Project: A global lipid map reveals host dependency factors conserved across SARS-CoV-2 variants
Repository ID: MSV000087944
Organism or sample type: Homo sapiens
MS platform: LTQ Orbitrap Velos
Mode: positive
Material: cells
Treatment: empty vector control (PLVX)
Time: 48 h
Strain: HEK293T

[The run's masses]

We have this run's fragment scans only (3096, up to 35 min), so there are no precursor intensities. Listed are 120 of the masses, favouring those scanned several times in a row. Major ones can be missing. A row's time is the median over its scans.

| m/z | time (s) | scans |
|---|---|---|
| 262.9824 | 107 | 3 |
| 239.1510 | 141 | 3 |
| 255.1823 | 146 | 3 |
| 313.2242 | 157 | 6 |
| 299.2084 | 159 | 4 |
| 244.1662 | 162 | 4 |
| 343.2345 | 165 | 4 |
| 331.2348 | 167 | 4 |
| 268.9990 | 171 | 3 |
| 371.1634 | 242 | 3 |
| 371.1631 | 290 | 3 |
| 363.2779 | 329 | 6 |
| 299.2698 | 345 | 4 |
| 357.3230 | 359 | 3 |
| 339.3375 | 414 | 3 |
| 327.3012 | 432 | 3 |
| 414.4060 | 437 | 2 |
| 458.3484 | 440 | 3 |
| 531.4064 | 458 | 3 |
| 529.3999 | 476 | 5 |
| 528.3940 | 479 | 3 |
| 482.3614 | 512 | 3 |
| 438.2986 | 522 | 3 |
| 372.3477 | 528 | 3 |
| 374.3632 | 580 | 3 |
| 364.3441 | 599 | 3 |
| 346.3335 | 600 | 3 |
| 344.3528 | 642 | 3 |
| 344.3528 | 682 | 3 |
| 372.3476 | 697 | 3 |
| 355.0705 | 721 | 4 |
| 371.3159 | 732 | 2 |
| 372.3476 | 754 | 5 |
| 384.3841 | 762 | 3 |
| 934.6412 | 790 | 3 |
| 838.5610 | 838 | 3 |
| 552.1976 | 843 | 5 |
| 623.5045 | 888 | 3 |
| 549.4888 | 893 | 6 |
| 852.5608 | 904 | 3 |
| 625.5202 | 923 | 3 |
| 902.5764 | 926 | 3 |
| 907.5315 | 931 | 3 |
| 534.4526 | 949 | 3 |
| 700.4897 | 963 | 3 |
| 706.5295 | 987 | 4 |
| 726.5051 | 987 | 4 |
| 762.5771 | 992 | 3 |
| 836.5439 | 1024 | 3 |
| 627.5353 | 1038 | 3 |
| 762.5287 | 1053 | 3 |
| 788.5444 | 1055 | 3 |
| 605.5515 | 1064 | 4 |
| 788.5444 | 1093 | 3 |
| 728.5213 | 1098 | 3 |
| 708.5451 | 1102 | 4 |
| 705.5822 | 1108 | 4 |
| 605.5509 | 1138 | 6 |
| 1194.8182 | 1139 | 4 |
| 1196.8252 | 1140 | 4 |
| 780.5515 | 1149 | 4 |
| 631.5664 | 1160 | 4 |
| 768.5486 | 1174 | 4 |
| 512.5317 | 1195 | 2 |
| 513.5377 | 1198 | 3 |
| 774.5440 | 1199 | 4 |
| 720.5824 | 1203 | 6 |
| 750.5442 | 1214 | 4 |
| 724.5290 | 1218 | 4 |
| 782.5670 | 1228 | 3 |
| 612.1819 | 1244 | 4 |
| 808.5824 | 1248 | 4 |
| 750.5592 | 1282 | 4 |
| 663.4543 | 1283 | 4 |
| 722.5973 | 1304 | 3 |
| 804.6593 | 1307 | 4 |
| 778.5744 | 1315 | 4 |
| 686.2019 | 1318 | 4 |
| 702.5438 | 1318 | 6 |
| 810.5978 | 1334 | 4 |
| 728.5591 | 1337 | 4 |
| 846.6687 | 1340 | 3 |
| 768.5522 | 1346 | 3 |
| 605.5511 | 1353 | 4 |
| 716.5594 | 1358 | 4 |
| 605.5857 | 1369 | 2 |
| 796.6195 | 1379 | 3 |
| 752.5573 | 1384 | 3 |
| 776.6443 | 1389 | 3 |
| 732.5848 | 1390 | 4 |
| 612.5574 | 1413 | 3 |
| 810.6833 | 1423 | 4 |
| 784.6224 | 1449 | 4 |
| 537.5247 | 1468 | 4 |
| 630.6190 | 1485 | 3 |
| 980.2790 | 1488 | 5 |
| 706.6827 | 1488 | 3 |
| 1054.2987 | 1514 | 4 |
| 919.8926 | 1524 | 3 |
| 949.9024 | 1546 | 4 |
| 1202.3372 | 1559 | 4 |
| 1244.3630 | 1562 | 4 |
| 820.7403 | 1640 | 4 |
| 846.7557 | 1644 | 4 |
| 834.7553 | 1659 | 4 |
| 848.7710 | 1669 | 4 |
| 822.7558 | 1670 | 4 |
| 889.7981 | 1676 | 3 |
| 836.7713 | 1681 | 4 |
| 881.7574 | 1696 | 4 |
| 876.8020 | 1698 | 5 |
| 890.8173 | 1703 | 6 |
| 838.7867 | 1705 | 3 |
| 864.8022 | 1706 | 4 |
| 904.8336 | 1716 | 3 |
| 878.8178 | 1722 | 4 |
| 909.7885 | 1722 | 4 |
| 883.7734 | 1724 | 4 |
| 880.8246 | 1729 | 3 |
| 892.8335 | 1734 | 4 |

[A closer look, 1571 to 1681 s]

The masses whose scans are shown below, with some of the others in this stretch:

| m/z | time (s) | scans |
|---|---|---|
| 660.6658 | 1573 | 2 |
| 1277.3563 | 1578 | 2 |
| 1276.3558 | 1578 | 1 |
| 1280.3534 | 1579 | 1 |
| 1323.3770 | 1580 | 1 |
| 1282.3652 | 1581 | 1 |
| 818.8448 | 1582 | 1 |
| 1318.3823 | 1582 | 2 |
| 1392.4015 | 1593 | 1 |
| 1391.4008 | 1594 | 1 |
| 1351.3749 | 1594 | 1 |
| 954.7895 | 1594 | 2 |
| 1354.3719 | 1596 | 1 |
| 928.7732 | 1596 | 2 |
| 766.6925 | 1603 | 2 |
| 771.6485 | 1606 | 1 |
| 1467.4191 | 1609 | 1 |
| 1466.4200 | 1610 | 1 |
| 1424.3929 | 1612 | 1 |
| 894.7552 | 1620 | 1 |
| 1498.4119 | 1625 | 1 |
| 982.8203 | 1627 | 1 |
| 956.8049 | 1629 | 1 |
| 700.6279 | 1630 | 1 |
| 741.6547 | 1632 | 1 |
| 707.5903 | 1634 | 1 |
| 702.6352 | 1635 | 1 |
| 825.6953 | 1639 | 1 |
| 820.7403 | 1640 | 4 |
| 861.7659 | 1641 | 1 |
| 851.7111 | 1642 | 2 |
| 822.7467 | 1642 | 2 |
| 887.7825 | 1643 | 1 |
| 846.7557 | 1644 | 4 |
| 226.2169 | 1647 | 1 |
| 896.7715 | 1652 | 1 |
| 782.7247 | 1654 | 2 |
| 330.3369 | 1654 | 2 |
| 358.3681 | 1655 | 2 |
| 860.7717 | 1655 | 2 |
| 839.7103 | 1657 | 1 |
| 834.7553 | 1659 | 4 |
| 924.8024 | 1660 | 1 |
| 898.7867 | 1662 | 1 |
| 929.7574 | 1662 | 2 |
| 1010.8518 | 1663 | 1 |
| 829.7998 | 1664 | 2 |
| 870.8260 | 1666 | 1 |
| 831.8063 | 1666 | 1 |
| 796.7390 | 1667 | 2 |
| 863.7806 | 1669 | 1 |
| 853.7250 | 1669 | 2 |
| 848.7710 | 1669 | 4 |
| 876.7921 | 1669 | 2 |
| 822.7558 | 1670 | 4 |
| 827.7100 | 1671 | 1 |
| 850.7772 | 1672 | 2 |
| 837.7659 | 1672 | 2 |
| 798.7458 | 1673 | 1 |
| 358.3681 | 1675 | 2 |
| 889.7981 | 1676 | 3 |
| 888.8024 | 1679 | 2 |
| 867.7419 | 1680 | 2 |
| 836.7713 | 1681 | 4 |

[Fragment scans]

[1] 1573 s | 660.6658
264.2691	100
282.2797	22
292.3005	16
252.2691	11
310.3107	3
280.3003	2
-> ceramide; Cer 18:1;O2/26:0; C44H87NO3; [M+H-H2O]+. Double-bond positions are not determined.
Annotated peaks:
  m/z 252.2691 C17H34N+
  m/z 264.2691 C18H34N+
  m/z 282.2797 C18H36NO+
  m/z 292.3005 C20H38N+

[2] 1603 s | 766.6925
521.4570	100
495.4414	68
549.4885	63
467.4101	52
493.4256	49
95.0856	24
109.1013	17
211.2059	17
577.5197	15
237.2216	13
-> [M+NH4]+ of TG 44:1, C47H88O6 (rule-based lipid annotation). Sum composition; the individual chains are not resolved.
Annotated peaks:
  m/z 95.0856 C7H11+
  m/z 109.1013 C8H13+
  m/z 211.2059 C14H27O+
  m/z 237.2216 C16H29O+
  m/z 467.4101 C29H55O4+
  m/z 493.4256 C31H57O4+
  m/z 495.4414 C31H59O4+
  m/z 521.4570 C33H61O4+
  m/z 549.4885 C35H65O4+
  m/z 577.5197 C37H69O4+ (loss of C10H23NO2)

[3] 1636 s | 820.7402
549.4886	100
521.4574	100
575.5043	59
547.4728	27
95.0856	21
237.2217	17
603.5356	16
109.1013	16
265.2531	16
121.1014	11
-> triacylglycerol; TG 48:2; C51H94O6; [M+NH4]+. Sum composition; the individual chains are not resolved.
Annotated peaks:
  m/z 95.0856 C7H11+
  m/z 109.1013 C8H13+
  m/z 121.1014 C9H13+
  m/z 237.2217 C16H29O+
  m/z 265.2531 C18H33O+
  m/z 521.4574 C33H61O4+
  m/z 547.4728 C35H63O4+
  m/z 549.4886 C35H65O4+
  m/z 575.5043 C37H67O4+
  m/z 603.5356 C39H71O4+

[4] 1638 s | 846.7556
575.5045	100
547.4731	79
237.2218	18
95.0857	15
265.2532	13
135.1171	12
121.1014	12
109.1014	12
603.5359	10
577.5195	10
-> Level 3: TG 50:3 | C53H96O6 | [M+NH4]+.
Annotated peaks:
  m/z 95.0857 C7H11+
  m/z 109.1014 C8H13+
  m/z 121.1014 C9H13+
  m/z 135.1171 C10H15+
  m/z 237.2218 C16H29O+
  m/z 265.2532 C18H33O+
  m/z 547.4731 C35H63O4+
  m/z 575.5045 C37H67O4+
  m/z 577.5195 C37H69O4+
  m/z 603.5359 C39H71O4+

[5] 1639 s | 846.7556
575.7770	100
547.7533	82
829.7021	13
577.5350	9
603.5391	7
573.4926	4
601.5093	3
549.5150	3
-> Best ion formula, uncertain: C53H100NO6+. A better scan would help confirm this. Much of the strong signal is not assigned to this ion.

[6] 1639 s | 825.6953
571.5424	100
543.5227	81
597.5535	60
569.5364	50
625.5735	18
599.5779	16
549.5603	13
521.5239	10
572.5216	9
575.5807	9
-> Appears at about the same time as scan 3, and the two masses fit one molecule, C51H94O6, as [M+NH4]+ there and [M+Na]+ here. That would make the ion C51H94NaO6+.

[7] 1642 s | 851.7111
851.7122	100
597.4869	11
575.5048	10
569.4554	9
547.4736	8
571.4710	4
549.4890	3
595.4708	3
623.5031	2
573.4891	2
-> Elutes with scan 4, and together they fit one molecule, C53H96O6, as [M+NH4]+ there and [M+Na]+ here. So this ion is probably C53H96NaO6+.
Annotated peaks:
  m/z 547.4736 C35H63O4+
  m/z 549.4890 C35H65O4+
  m/z 573.4891 C37H65O4+
  m/z 575.5048 C37H67O4+
  m/z 595.4708 C37H64NaO4+
  m/z 623.5031 C39H68NaO4+
  m/z 851.7122 precursor

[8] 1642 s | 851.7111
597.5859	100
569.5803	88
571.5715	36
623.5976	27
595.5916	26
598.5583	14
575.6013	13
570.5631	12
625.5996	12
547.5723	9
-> Appears at about the same time as scan 4, and together they fit one molecule, C53H96O6, as [M+NH4]+ there and [M+Na]+ here. So this ion is probably C53H96NaO6+.

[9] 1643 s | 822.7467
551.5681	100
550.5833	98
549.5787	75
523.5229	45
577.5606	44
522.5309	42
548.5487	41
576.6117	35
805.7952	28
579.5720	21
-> Best ion formula, uncertain: C51H98NO6+. The selected precursor is its M+2 isotope peak.

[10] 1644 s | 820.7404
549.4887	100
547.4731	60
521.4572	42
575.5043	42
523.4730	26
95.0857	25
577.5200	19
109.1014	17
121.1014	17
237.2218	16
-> [M+NH4]+ of TG 48:2, C51H94O6 (rule-based lipid annotation).
Annotated peaks:
  m/z 95.0857 C7H11+
  m/z 109.1014 C8H13+
  m/z 121.1014 C9H13+
  m/z 237.2218 C16H29O+
  m/z 521.4572 C33H61O4+
  m/z 523.4730 C33H63O4+
  m/z 547.4731 C35H63O4+
  m/z 549.4887 C35H65O4+
  m/z 575.5043 C37H67O4+
  m/z 577.5200 C37H69O4+

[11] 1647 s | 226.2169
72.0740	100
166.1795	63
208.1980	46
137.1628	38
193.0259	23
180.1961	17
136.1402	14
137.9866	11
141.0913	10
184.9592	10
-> Best ion formula, uncertain: C14H28NO+. A better scan would help confirm this. Much of the strong signal is not assigned to this ion.

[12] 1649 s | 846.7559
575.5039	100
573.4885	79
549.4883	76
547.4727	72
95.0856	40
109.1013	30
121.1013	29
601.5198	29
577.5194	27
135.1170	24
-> Lipid: TG 50:3 (C53H96O6, [M+NH4]+).
Annotated peaks:
  m/z 95.0856 C7H11+
  m/z 109.1013 C8H13+
  m/z 121.1013 C9H13+
  m/z 135.1170 C10H15+
  m/z 547.4727 C35H63O4+
  m/z 549.4883 C35H65O4+
  m/z 573.4885 C37H65O4+
  m/z 575.5039 C37H67O4+
  m/z 577.5194 C37H69O4+
  m/z 601.5198 C39H69O4+

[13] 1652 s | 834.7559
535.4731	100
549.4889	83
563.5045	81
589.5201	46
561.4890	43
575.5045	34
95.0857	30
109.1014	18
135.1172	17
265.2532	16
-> [M+NH4]+ of TG 49:2, C52H96O6 (rule-based lipid annotation).
Annotated peaks:
  m/z 95.0857 C7H11+
  m/z 109.1014 C8H13+
  m/z 135.1172 C10H15+
  m/z 265.2532 C18H33O+
  m/z 535.4731 C34H63O4+
  m/z 549.4889 C35H65O4+
  m/z 561.4890 C36H65O4+
  m/z 563.5045 C36H67O4+
  m/z 575.5045 C37H67O4+
  m/z 589.5201 C38H69O4+

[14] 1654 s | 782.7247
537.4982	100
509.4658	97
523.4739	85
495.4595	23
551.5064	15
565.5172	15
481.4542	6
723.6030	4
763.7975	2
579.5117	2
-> Lipid: TG 45:0 (C48H92O6, [M+NH4]+).
Annotated peaks:
  m/z 523.4739 C33H63O4+
  m/z 551.5064 C35H67O4+

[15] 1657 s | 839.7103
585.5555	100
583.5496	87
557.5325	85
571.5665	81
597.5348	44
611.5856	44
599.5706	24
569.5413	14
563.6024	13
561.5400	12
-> Appears at about the same time as scan 13, and the two masses fit one molecule, C52H96O6, as [M+NH4]+ there and [M+Na]+ here. The ion is then C52H96NaO6+.

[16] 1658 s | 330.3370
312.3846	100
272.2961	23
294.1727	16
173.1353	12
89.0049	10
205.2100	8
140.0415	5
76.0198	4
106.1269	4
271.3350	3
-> Ion formula C20H44NO2+; adduct and structure open. Much of the strong signal is not assigned to this ion.

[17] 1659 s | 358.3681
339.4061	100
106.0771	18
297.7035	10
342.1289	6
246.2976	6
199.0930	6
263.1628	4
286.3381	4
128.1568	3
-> Best ion formula, uncertain: C22H48NO2+.

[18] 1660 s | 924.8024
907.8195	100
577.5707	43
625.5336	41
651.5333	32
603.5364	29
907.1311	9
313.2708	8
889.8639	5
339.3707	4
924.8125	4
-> Ion formula C59H106NO6+; adduct and structure open.

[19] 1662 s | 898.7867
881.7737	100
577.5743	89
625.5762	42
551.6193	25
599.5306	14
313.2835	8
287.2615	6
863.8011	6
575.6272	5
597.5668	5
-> Best ion formula, uncertain: C57H104NO6+.

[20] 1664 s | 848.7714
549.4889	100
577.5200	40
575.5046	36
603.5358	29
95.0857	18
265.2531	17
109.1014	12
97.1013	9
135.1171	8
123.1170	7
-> [M+NH4]+ of TG 50:2, C53H98O6 (rule-based lipid annotation). Only the total of carbons and double bonds is known.
Annotated peaks:
  m/z 95.0857 C7H11+
  m/z 97.1013 C7H13+
  m/z 109.1014 C8H13+
  m/z 123.1170 C9H15+
  m/z 135.1171 C10H15+
  m/z 265.2531 C18H33O+
  m/z 549.4889 C35H65O4+
  m/z 575.5046 C37H67O4+
  m/z 577.5200 C37H69O4+
  m/z 603.5358 C39H71O4+

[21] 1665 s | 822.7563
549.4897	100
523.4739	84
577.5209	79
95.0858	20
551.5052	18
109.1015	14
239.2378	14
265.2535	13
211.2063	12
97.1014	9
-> Lipid: TG 48:1 (C51H96O6, [M+NH4]+).
Annotated peaks:
  m/z 95.0858 C7H11+
  m/z 97.1014 C7H13+
  m/z 109.1015 C8H13+
  m/z 211.2063 C14H27O+
  m/z 239.2378 C16H31O+
  m/z 265.2535 C18H33O+
  m/z 523.4739 C33H63O4+
  m/z 549.4897 C35H65O4+
  m/z 551.5052 C35H67O4+
  m/z 577.5209 C37H69O4+

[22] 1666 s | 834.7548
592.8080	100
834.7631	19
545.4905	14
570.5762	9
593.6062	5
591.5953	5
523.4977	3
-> Best ion formula, uncertain: C52H100NO6+. A better scan would help confirm this. Much of the strong signal is not assigned to this ion.

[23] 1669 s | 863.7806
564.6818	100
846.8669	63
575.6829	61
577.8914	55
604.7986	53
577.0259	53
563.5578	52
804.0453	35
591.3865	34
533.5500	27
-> Best ion formula, uncertain: C53H103N2O6+. This ion alone may not settle the call.

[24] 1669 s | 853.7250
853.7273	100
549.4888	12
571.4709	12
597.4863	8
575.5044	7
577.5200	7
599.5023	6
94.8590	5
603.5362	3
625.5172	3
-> Appears at about the same time as scan 20, and the two masses fit one molecule, C53H98O6, as [M+NH4]+ there and [M+Na]+ here. The ion is then C53H98NaO6+.
Annotated peaks:
  m/z 549.4888 C35H65O4+
  m/z 575.5044 C37H67O4+
  m/z 577.5200 C37H69O4+
  m/z 597.4863 C37H66NaO4+
  m/z 603.5362 C39H71O4+
  m/z 625.5172 C39H70NaO4+
  m/z 853.7273 precursor

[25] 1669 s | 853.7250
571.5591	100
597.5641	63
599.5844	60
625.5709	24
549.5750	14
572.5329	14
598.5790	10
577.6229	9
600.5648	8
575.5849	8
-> Elutes with scan 20, and the two masses fit one molecule, C53H98O6, as [M+NH4]+ there and [M+Na]+ here. That would make the ion C53H98NaO6+.

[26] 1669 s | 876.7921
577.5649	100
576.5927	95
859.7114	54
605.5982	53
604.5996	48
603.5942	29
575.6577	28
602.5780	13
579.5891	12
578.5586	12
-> Best ion formula, uncertain: C55H104NO6+. The selected precursor is its M+2 isotope peak.

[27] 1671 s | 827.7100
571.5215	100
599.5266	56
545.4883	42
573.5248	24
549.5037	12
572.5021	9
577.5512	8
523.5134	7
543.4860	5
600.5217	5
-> Comes out with scan 21, and the two masses fit one molecule, C51H96O6, as [M+NH4]+ there and [M+Na]+ here. So this ion is probably C51H96NaO6+.

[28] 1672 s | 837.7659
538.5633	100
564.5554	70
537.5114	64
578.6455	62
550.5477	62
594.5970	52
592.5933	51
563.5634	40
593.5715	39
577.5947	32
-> Best ion formula, uncertain: C51H101N2O6+. This ion alone may not settle the call.

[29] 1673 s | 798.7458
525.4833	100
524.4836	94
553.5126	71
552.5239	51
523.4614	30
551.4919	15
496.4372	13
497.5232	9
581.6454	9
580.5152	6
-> Best ion formula, uncertain: C49H98NO6+. The selected precursor is its M+2 isotope peak.

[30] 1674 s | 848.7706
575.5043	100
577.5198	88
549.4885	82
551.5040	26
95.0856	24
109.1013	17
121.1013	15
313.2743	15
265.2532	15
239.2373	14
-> Lipid: TG 50:2 (C53H98O6, [M+NH4]+). Sum composition; the individual chains are not resolved.
Annotated peaks:
  m/z 95.0856 C7H11+
  m/z 109.1013 C8H13+
  m/z 121.1013 C9H13+
  m/z 239.2373 C16H31O+
  m/z 265.2532 C18H33O+
  m/z 313.2743 C19H37O3+
  m/z 549.4885 C35H65O4+
  m/z 551.5040 C35H67O4+
  m/z 575.5043 C37H67O4+
  m/z 577.5198 C37H69O4+

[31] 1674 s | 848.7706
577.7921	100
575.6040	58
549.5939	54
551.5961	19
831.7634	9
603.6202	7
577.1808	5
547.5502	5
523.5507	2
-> Best ion formula, uncertain: C53H102NO6+.

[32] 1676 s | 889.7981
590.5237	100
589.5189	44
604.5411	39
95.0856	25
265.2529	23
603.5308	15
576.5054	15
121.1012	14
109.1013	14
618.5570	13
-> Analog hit: TG 53:3 | [M+NH4]+ | delta +0.9952 | +N -CH. So [M+NH4]+ of C55H101NO6. Treat the relationship as a lead only.
Annotated peaks:
  m/z 95.0856 C7H11+
  m/z 109.1013 C8H13+
  m/z 121.1012 C9H13+
  m/z 265.2529 C18H33O+
  m/z 589.5189 C38H69O4+
  m/z 603.5308 C34H71N2O6+

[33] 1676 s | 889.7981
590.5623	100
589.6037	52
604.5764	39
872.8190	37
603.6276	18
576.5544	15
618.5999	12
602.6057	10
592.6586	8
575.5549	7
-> Best ion formula, uncertain: C55H105N2O6+. This ion alone may not settle the call.
Annotated peaks:
  m/z 589.6037 C39H77N2O+

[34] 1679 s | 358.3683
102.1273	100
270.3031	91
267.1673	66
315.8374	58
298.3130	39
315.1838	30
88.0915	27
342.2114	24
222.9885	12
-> Ion formula C22H48NO2+; adduct and structure open.

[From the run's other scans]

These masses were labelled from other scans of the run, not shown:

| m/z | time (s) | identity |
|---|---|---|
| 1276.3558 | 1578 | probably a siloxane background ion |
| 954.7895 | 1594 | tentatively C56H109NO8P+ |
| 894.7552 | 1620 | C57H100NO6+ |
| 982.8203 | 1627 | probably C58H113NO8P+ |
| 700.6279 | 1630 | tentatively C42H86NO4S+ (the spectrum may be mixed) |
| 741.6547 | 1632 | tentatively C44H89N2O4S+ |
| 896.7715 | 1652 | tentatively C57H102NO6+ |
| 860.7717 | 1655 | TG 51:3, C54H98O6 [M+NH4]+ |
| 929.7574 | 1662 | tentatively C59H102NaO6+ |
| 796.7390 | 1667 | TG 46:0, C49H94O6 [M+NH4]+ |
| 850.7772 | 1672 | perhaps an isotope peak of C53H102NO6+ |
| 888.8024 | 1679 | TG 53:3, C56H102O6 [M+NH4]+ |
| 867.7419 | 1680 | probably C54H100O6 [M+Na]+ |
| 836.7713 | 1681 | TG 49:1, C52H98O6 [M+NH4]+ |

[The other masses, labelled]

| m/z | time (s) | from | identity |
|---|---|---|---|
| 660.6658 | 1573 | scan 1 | Cer 18:1;O2/26:0, C44H87NO3 [M+H-H2O]+ |
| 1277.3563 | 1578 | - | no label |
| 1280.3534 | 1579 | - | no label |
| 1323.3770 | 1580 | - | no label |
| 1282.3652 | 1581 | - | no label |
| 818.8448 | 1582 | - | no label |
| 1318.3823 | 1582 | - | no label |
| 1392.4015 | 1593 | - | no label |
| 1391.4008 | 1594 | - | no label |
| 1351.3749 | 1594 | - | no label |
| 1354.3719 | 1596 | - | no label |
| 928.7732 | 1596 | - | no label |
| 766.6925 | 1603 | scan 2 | TG 44:1, C47H88O6 [M+NH4]+ |
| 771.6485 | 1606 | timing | probably [M+Na]+ of the molecule that gives 766.6925 (TG 44:1) |
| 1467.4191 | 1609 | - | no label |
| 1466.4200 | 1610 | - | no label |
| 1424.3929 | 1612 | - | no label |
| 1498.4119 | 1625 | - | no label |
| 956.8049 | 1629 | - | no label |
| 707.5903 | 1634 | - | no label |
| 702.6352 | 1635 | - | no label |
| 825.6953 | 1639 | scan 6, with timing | probably [M+Na]+ of the molecule that gives 820.7403 (TG 48:2) |
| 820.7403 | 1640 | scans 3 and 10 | TG 48:2, C51H94O6 [M+NH4]+ |
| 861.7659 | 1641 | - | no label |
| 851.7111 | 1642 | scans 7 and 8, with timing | probably [M+Na]+ of the molecule that gives 846.7557 (TG 50:3) |
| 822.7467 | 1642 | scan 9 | perhaps an isotope peak of C51H98NO6+ |
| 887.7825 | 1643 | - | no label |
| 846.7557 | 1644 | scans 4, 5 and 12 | TG 50:3, C53H96O6 [M+NH4]+ |
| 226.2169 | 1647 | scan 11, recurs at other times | tentatively C14H28NO+ (the spectrum may be mixed) (perhaps background, or a peak's tail) |
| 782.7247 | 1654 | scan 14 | TG 45:0, C48H92O6 [M+NH4]+ |
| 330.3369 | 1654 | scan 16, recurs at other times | probably C20H44NO2+ (the spectrum may be mixed) (perhaps background, or a peak's tail) |
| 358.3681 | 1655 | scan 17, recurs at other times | tentatively C22H48NO2+ (perhaps background, or a peak's tail) |
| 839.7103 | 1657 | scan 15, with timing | probably [M+Na]+ of the molecule that gives 834.7553 (TG 49:2) |
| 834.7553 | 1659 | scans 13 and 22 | TG 49:2, C52H96O6 [M+NH4]+ |
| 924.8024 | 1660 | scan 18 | probably C59H106NO6+ |
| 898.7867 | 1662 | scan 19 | tentatively C57H104NO6+ |
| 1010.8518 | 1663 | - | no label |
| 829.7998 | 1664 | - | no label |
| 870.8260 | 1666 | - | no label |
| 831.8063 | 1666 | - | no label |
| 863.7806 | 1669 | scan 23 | tentatively C53H103N2O6+ |
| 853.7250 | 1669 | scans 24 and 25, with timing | probably [M+Na]+ of the molecule that gives 848.7710 (TG 50:2) |
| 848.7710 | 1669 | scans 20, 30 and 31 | TG 50:2, C53H98O6 [M+NH4]+ |
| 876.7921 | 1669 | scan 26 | perhaps an isotope peak of C55H104NO6+ |
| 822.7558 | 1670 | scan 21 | TG 48:1, C51H96O6 [M+NH4]+ |
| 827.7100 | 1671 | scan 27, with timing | probably [M+Na]+ of the molecule that gives 822.7558 (TG 48:1) |
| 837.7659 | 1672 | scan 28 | tentatively C51H101N2O6+ |
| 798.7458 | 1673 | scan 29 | perhaps an isotope peak of C49H98NO6+ |
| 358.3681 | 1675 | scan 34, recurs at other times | probably C22H48NO2+ (perhaps background, or a peak's tail) |
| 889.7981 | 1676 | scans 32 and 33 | probably C55H101NO6 [M+NH4]+ |

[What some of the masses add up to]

- At 1603 s, 2 masses probably come from one molecule, TG 44:1 (C47H88O6): 766.6925 [M+NH4]+ and 771.6485 [M+Na]+.
- At 1640 s, 2 masses probably come from one molecule, TG 48:2 (C51H94O6): 820.7403 [M+NH4]+ and 825.6953 [M+Na]+.
- At 1644 s, 2 masses probably come from one molecule, TG 50:3 (C53H96O6): 846.7557 [M+NH4]+ and 851.7111 [M+Na]+.
- At 1659 s, 2 masses probably come from one molecule, TG 49:2 (C52H96O6): 834.7553 [M+NH4]+ and 839.7103 [M+Na]+.
- At 1669 s, 2 masses probably come from one molecule, TG 50:2 (C53H98O6): 848.7710 [M+NH4]+ and 853.7250 [M+Na]+.
- At 1670 s, 2 masses probably come from one molecule, TG 48:1 (C51H96O6): 822.7558 [M+NH4]+ and 827.7100 [M+Na]+.